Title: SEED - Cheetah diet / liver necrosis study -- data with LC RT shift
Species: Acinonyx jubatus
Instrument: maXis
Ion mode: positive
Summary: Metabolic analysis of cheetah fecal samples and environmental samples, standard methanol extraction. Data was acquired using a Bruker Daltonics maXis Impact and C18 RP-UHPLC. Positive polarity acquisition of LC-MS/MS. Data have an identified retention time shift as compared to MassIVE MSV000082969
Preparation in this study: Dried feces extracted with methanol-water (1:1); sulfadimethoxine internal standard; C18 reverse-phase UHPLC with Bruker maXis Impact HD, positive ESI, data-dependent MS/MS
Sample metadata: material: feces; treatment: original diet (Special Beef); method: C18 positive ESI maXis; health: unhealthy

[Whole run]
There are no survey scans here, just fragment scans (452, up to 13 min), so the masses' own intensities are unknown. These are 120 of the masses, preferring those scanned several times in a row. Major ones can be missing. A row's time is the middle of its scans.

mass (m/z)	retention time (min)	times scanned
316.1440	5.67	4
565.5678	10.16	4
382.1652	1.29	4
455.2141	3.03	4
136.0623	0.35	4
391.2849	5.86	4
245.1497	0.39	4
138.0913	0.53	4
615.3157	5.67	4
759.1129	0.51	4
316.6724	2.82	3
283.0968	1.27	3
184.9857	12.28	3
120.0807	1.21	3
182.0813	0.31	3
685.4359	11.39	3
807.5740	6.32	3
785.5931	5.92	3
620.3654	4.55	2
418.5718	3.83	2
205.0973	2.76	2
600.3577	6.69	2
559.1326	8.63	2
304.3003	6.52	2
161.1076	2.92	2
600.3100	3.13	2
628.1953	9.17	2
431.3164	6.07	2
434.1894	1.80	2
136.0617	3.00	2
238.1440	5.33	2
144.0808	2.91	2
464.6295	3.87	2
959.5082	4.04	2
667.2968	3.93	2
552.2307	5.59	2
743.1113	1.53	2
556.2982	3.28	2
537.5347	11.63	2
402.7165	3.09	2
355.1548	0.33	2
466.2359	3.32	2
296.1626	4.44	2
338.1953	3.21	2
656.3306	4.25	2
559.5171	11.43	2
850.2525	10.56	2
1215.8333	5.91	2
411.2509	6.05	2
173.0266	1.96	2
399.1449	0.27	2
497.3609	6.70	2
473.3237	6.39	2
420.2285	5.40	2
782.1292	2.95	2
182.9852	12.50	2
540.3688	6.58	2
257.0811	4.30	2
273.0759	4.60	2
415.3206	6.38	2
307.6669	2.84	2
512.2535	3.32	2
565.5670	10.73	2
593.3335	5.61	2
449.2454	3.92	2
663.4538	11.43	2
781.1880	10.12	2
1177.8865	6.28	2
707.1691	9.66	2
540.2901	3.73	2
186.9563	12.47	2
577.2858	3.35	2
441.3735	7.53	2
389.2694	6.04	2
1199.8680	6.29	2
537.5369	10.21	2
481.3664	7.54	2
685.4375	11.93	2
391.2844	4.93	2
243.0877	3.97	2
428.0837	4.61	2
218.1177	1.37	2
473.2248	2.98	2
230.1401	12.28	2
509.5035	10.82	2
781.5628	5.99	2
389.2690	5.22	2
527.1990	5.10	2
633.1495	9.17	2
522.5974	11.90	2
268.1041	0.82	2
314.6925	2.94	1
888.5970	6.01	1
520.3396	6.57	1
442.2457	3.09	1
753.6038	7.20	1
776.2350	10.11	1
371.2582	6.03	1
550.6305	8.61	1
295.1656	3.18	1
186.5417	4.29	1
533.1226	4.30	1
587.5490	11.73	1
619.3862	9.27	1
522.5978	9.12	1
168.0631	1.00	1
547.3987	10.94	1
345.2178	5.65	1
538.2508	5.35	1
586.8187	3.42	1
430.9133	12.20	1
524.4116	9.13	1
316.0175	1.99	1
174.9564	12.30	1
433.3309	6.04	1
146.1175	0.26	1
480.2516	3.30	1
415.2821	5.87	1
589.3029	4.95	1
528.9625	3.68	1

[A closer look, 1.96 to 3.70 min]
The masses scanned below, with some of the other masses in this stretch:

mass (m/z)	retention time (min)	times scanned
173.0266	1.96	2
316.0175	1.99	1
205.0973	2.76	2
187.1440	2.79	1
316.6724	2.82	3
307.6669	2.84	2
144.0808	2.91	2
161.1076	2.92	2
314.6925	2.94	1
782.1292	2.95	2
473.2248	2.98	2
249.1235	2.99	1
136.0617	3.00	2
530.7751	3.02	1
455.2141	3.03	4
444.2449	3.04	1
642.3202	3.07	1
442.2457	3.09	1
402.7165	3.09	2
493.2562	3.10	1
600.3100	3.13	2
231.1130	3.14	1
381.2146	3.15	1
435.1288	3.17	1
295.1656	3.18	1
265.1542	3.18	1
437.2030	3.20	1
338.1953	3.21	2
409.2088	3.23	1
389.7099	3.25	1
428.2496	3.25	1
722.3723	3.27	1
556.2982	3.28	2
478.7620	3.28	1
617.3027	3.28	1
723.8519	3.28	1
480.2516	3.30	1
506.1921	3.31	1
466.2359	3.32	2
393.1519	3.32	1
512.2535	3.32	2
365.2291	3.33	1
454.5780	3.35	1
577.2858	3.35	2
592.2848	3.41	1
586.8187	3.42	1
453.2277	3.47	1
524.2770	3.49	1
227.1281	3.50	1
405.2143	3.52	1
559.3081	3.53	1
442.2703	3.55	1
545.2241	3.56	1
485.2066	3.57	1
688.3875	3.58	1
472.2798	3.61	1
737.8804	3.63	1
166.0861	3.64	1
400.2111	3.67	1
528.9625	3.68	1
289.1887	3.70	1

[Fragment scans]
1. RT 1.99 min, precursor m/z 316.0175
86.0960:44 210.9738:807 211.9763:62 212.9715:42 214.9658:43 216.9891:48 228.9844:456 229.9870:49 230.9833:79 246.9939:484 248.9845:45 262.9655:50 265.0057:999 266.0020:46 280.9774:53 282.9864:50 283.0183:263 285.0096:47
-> Tentative formulas, best first: C16H8ClFNO3+, score 0.35.

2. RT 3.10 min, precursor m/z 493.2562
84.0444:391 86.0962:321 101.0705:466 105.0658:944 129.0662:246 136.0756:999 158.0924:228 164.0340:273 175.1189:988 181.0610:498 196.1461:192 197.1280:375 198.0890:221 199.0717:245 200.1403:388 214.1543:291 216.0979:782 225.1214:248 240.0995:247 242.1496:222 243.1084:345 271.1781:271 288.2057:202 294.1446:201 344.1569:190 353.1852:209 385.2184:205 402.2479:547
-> Small ions: 136.0756 C8H10NO+, 105.0658 C3H9N2O2+, 101.0705 C4H9N2O+, 86.0962 C5H12N+, 84.0444 C4H6NO+. Commonly read as 136.0756 (tyrosine immonium), 86.0962 (leucine or isoleucine immonium), 84.0444 (glutamate or glutamine fragment), though other structures fit.

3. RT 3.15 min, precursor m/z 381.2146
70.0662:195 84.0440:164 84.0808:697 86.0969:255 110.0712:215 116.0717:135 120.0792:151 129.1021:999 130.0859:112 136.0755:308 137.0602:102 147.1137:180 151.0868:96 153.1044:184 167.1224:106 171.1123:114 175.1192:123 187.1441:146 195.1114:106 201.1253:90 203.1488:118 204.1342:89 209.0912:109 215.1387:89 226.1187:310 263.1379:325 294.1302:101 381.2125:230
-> Small ions: 136.0755 C8H10NO+, 129.1021 C6H13N2O+, 110.0712 C5H8N3+, 86.0969 C5H12N+, 84.0808 C5H10N+. Commonly read as 136.0755 (tyrosine immonium), 110.0712 (histidine immonium), 86.0969 (leucine or isoleucine immonium), though other structures fit.

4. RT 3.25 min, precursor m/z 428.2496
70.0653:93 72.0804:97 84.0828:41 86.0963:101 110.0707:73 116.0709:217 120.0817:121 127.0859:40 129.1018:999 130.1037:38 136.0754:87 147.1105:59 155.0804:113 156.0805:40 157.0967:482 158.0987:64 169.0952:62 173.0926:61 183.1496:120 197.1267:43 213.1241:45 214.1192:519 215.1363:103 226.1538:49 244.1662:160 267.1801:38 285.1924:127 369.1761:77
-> Best ion formula, uncertain: C19H34N5O6+. Estimated probability 0.65.

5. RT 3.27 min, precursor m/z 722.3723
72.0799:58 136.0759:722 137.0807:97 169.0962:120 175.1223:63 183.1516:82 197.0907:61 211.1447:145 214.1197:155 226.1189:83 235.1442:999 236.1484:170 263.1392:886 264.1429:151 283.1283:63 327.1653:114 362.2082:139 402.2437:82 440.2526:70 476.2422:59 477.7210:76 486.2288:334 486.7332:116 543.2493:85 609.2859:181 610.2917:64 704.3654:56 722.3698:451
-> Best ion formula, uncertain: C33H52N7O11+. A better scan would help confirm this. Estimated probability 0.70.

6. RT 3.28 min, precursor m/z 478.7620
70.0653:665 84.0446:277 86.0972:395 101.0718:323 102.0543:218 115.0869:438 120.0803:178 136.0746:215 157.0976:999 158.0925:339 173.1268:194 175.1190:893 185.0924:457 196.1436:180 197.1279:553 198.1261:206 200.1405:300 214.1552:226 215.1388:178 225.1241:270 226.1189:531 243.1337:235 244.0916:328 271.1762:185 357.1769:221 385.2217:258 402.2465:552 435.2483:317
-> Small ions: 158.0925 C6H12N3O2+, 157.0976 C7H13N2O2+, 115.0869 C5H11N2O+, 84.0446 C4H6NO+, 70.0653 C4H8N+. Commonly read as 84.0446 (glutamate or glutamine fragment), 70.0653 (proline immonium), though other structures fit.

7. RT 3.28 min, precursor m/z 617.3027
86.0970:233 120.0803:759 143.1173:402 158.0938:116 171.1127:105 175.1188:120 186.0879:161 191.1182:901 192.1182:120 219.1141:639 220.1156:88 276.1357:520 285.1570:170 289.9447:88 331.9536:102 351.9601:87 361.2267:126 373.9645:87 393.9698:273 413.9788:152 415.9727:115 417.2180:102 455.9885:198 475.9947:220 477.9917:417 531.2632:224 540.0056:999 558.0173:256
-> Small ions: 171.1127 C8H15N2O2+, 120.0803 C8H10N+, 86.0970 C5H12N+. Commonly read as 120.0803 (phenylalanine immonium), 86.0970 (leucine or isoleucine immonium), though other structures fit.

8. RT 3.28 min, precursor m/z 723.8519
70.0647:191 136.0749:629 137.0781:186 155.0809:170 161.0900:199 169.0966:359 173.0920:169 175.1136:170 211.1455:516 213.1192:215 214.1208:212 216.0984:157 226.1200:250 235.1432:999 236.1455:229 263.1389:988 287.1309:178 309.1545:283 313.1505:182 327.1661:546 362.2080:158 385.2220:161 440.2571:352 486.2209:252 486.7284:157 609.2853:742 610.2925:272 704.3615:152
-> Small ions: 173.0920 C7H13N2O3+, 70.0647 C4H8N+. Commonly read as 70.0647 (proline immonium), though other structures fit.

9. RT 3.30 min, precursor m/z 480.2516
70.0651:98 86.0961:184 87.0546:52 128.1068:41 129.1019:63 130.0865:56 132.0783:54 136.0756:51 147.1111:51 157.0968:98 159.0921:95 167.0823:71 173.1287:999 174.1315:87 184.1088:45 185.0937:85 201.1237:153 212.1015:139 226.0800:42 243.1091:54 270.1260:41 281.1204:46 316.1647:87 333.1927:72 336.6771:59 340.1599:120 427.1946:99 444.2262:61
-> Small ions: 173.1287 C8H17N2O2+, 159.0921 C10H11N2+, 130.0865 C6H12NO2+, 86.0961 C5H12N+, 70.0651 C4H8N+. Commonly read as 86.0961 (leucine or isoleucine immonium), though other structures fit.

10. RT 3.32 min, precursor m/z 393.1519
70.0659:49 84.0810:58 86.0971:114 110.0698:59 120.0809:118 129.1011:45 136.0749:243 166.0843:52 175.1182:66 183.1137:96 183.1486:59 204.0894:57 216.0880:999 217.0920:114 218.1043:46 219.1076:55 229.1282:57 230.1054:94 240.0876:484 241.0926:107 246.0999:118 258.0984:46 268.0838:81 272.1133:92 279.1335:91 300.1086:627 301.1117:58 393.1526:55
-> Tentatively COC(=O)NC(C(=O)OC)C(O)Cc1c(C)nc2n(C)c3nc[nH]c3c(=O)n12 (C16H20N6O6, [M+H]+). Estimated probability 0.53.
Possible structures for C16H20N6O6 [M+H]+ (probability):
COC(=O)NC(C(=O)OC)C(O)Cc1c(C)nc2n(C)c3nc[nH]c3c(=O)n12 53%
none of these 47%

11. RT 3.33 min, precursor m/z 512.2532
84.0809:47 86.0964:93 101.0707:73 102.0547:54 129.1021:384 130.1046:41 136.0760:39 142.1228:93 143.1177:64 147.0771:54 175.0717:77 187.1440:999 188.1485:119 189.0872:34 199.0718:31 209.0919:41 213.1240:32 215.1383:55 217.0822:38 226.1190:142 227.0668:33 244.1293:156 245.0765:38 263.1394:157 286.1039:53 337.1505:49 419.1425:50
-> Small ions: 143.1177 C7H15N2O+, 142.1228 C8H16NO+, 129.1021 C6H13N2O+, 101.0707 C4H9N2O+, 86.0964 C5H12N+.

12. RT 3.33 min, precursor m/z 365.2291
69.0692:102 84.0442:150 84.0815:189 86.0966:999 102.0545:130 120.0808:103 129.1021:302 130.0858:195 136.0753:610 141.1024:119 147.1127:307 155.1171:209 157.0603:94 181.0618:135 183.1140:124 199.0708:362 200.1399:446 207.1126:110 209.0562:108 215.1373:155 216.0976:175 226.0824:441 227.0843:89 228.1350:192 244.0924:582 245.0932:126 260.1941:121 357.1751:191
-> Small ions: 147.1127 C6H15N2O2+, 129.1021 C6H13N2O+, 86.0966 C5H12N+, 84.0815 C5H10N+, 84.0442 C4H6NO+. Commonly read as 86.0966 (leucine or isoleucine immonium), 84.0815 (lysine or pipecolate immonium), 84.0442 (glutamate or glutamine fragment), though other structures fit.

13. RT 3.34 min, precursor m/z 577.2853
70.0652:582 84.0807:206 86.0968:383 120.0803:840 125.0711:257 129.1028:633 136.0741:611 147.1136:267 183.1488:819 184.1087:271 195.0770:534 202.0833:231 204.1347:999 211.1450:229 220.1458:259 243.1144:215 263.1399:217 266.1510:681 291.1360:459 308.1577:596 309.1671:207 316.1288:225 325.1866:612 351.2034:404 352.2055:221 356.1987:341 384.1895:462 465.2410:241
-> Small ions: 129.1028 C6H13N2O+, 125.0711 C6H9N2O+, 120.0803 C8H10N+, 86.0968 C5H12N+, 70.0652 C4H8N+. Commonly read as 120.0803 (phenylalanine immonium), 86.0968 (leucine or isoleucine immonium), 70.0652 (proline immonium), though other structures fit.

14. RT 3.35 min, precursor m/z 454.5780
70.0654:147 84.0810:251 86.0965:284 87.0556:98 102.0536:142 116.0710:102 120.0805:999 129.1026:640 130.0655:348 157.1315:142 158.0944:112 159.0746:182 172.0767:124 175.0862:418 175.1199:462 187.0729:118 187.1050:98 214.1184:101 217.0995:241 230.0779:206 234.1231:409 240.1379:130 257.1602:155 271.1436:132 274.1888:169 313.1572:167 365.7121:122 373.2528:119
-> Small ions: 130.0655 C9H8N+, 129.1026 C6H13N2O+, 120.0805 C8H10N+, 86.0965 C5H12N+, 84.0810 C5H10N+. Commonly read as 130.0655 (indole methylene), 120.0805 (phenylalanine immonium), 86.0965 (leucine or isoleucine immonium), though other structures fit.

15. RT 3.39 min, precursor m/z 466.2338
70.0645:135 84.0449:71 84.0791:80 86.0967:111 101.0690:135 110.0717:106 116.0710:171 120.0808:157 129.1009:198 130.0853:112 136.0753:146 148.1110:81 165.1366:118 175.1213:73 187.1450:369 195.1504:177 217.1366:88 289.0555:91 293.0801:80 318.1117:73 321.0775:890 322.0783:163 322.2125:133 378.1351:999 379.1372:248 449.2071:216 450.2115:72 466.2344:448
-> Likely formula C26H31N3O5 ([M+H]+, ion C26H32N3O5+). A better scan would help confirm this. Estimated probability 0.83.
Possible structures for C26H31N3O5 [M+H]+ (probability):
COc1cc2ccc1Oc1cc(ccc1O)C=CC(=O)NCCCCNCCCNC(=O)C=C2 15%
COc1cc2ccc1C=CC(=O)NCCCCNCCCNC(=O)C=Cc1ccc(O)c(c1)O2 13%
none of these 72%

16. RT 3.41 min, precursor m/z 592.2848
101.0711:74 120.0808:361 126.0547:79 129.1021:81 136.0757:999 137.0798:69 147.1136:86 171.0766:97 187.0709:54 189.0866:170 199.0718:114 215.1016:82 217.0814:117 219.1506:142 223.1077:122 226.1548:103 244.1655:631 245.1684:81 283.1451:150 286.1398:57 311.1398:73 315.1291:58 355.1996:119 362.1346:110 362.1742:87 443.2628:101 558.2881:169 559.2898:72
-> Small ions: 171.0766 C7H11N2O3+, 136.0757 C8H10NO+, 129.1021 C6H13N2O+, 126.0547 C6H8NO2+, 120.0808 C8H10N+. Commonly read as 136.0757 (tyrosine immonium), 120.0808 (phenylalanine immonium), though other structures fit.

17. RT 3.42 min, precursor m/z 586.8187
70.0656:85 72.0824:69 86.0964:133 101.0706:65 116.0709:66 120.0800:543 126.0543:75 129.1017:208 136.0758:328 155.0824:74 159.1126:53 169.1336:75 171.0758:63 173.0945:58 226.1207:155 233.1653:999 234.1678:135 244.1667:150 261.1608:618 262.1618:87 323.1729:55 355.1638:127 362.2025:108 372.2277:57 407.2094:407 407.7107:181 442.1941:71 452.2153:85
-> Small ions: 169.1336 C9H17N2O+, 136.0758 C8H10NO+, 116.0709 C5H10NO2+, 86.0964 C5H12N+, 70.0656 C4H8N+. Commonly read as 136.0758 (tyrosine immonium), though other structures fit.

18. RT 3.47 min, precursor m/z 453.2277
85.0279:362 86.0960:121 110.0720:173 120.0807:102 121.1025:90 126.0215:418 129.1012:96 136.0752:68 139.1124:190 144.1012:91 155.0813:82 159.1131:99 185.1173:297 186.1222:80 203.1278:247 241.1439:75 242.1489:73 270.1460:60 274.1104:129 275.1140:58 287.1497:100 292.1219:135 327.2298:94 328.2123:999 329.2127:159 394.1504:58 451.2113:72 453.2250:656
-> Likely formula C19H36N2O8S ([M+H]+, ion C19H37N2O8S+). Estimated probability 0.86.
Possible structures for C19H36N2O8S [M+H]+ (probability):
C[N+](C)(C)CC(CC(=O)[O-])OC(=O)CCCCCCCCC(=O)NCCS(=O)(=O)O (in silico) 21%
none of these 79%

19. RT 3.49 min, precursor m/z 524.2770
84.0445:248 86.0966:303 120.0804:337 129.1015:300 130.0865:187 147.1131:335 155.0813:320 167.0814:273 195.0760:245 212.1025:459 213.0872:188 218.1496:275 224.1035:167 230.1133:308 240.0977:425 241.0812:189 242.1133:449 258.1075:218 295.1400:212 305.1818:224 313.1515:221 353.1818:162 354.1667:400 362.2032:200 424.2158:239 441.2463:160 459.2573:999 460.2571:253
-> Small ions: 167.0814 C8H11N2O2+, 155.0813 C7H11N2O2+, 147.1131 C6H15N2O2+, 120.0804 C8H10N+, 86.0966 C5H12N+. Commonly read as 120.0804 (phenylalanine immonium), 86.0966 (leucine or isoleucine immonium), though other structures fit.

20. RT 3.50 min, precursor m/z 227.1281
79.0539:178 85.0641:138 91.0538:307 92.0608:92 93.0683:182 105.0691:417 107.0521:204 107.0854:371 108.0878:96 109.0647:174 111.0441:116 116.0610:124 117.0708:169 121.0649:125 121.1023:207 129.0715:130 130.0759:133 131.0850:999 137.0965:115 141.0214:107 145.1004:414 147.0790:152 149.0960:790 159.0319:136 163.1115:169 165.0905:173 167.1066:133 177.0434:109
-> Tentatively 12-hydroxyjasmonic acid, O=C(O)CC1CCC(=O)C1CC=CCCO (C12H18O4, [M+H]+). Estimated probability 0.53. Likely class: Fatty Acyls.
Possible structures for C12H18O4 [M+H]+ (probability):
12-hydroxyjasmonic acid, O=C(O)CC1CCC(=O)C1CC=CCCO 53%
4'-hydroxyjasmonic acid, CC(O)C=CCC1C(=O)CCC1CC(=O)O 7%
8-hydroxyjasmonic acid, CCC=CC(O)C1C(=O)CCC1CC(=O)O 3%
none of these 37%

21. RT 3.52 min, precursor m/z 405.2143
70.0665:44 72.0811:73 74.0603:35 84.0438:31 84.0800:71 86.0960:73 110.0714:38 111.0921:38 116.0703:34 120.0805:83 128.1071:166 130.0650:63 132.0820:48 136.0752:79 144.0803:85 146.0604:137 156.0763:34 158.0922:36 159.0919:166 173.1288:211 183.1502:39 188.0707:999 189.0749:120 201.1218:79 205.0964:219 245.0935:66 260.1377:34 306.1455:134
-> [M+H]+ of C20H28N4O5; probably CC(C)C(N)C(=O)NC(C(=O)NC(Cc1c[nH]c2ccccc12)C(=O)O)C(C)O or a near isomer. Estimated probability 0.72. Likely class: Polypeptides.

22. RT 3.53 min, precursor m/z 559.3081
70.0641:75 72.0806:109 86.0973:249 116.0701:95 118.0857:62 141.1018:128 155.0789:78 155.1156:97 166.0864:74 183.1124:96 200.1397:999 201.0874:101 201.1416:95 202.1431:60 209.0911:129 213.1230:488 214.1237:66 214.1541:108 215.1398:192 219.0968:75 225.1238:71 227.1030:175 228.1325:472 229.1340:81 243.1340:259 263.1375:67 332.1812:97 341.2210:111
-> Likely formula C24H42N6O9 ([M+H]+, ion C24H43N6O9+). Estimated probability 0.89.

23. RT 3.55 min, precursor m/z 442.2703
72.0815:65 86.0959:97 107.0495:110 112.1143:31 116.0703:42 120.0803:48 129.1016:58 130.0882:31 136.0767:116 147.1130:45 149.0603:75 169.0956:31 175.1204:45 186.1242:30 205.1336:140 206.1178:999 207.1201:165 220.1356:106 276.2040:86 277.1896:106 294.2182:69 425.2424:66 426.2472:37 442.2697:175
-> Likely formula C25H35N3O4 ([M+H]+, ion C25H36N3O4+). Estimated probability 0.82. Likely class: Phenols.
Possible structures for C25H35N3O4 [M+H]+ (probability):
O=C(CCc1ccc(O)cc1)NCCCCNCCCNC(=O)CCc1ccc(O)cc1 (in silico) 9%
NCCCCN(CCCNC(=O)CCc1ccc(O)cc1)C(=O)CCc1ccc(O)cc1 (in silico) 8%
none of these 83%

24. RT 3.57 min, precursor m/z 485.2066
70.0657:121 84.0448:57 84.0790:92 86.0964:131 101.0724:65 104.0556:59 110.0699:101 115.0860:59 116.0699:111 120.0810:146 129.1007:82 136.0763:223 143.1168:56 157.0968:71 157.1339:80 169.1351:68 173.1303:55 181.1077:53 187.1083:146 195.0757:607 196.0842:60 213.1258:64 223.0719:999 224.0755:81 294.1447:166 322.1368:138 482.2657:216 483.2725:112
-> Small ions: 157.1339 C8H17N2O+, 136.0763 C8H10NO+, 120.0810 C8H10N+, 86.0964 C5H12N+, 70.0657 C4H8N+. Commonly read as 136.0763 (tyrosine immonium), though other structures fit.

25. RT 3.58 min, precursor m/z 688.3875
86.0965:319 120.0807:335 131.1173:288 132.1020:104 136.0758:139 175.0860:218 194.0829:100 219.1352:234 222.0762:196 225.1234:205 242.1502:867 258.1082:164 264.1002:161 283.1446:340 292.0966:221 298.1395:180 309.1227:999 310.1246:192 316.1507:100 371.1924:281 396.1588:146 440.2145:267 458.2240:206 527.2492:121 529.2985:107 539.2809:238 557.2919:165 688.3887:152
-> Best ion formula, uncertain: C30H54N7O11+. Estimated probability 0.53.

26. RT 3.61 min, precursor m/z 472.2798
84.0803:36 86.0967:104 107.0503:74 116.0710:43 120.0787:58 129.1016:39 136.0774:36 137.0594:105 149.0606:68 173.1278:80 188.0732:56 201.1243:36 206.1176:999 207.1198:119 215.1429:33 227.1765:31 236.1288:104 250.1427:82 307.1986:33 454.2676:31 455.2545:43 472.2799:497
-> Likely formula C26H37N3O5 ([M+H]+, ion C26H38N3O5+). Estimated probability 0.86. Likely class: Phenols.
Possible structures for C26H37N3O5 [M+H]+ (probability):
COc1cc(CCC(=O)NCCCCNCCCNC(=O)CCc2ccc(O)cc2)ccc1O (in silico) 18%
none of these 82%

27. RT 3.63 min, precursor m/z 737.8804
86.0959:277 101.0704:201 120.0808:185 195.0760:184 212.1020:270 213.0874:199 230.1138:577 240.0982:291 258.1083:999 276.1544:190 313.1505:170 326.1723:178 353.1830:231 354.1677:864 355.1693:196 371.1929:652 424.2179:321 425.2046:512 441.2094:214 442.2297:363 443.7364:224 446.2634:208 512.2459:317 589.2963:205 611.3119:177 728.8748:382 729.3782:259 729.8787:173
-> Small ions: 120.0808 C8H10N+, 101.0704 C4H9N2O+, 86.0959 C5H12N+. Commonly read as 120.0808 (phenylalanine immonium), 86.0959 (leucine or isoleucine immonium), though other structures fit.

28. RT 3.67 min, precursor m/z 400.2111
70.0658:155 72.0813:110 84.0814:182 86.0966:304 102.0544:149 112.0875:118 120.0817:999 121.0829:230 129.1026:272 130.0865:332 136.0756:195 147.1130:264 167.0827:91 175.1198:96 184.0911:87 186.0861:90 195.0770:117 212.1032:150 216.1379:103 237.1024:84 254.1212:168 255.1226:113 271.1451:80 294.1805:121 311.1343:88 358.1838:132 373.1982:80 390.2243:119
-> Small ions: 147.1130 C6H15N2O2+, 136.0756 C8H10NO+, 130.0865 C6H12NO2+, 129.1026 C6H13N2O+, 86.0966 C5H12N+. Commonly read as 136.0756 (tyrosine immonium), 86.0966 (leucine or isoleucine immonium), though other structures fit.

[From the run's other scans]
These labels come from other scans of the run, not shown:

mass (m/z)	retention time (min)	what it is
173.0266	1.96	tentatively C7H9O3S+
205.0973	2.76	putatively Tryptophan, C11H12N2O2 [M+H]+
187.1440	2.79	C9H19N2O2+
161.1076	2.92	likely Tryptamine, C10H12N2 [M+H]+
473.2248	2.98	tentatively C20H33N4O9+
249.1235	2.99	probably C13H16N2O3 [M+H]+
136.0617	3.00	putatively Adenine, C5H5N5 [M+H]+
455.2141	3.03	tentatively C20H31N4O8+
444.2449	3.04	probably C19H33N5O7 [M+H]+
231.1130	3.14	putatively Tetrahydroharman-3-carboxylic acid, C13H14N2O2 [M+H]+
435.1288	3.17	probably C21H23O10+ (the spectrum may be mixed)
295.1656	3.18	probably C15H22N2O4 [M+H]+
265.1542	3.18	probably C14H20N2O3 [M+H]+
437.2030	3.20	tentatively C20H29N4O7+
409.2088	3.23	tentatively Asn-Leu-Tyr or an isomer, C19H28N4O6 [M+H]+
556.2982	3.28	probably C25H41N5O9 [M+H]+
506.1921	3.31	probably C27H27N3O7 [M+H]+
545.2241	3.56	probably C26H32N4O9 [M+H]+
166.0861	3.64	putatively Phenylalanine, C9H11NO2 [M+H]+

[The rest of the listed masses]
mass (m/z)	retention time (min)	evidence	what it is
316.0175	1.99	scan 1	unassigned
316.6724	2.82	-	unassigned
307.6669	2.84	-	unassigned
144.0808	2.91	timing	probably [M+H-NH3]+ of the molecule that gives 161.1076 (likely Tryptamine)
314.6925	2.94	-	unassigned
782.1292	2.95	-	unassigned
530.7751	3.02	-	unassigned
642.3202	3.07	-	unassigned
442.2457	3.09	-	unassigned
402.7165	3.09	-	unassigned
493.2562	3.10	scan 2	unassigned
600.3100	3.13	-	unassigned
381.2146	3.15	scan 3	unassigned
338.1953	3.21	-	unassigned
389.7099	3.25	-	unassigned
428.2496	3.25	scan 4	tentatively C19H34N5O6+
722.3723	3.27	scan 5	tentatively C33H52N7O11+
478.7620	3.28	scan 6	unassigned
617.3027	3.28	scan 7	unassigned
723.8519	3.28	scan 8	unassigned
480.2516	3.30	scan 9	unassigned
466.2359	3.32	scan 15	probably C26H31N3O5 [M+H]+
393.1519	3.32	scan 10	tentatively COC(=O)NC(C(=O)OC)C(O)Cc1c(C)nc2n(C)c3nc[nH]c3c(=O)n12, C16H20N6O6 [M+H]+
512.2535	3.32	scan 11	unassigned
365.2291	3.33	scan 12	unassigned
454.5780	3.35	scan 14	unassigned
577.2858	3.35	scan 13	unassigned
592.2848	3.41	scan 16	unassigned
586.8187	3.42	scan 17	unassigned
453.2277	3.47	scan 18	probably C19H36N2O8S [M+H]+
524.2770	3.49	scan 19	unassigned
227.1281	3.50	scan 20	tentatively 12-hydroxyjasmonic acid, C12H18O4 [M+H]+
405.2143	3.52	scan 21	likely CC(C)C(N)C(=O)NC(C(=O)NC(Cc1c[nH]c2ccccc12)C(=O)O)C(C)O or an isomer, C20H28N4O5 [M+H]+
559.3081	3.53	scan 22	probably C24H42N6O9 [M+H]+
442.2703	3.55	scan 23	probably C25H35N3O4 [M+H]+
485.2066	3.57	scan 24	unassigned
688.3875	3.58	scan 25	tentatively C30H54N7O11+
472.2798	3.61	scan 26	probably C26H37N3O5 [M+H]+
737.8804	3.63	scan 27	unassigned
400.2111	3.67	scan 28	unassigned
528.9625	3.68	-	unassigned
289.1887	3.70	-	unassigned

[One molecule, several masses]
- At 2.92 min, 2 masses probably come from one molecule, likely Tryptamine (C10H12N2): 161.1076 [M+H]+ and 144.0808 [M+H-NH3]+.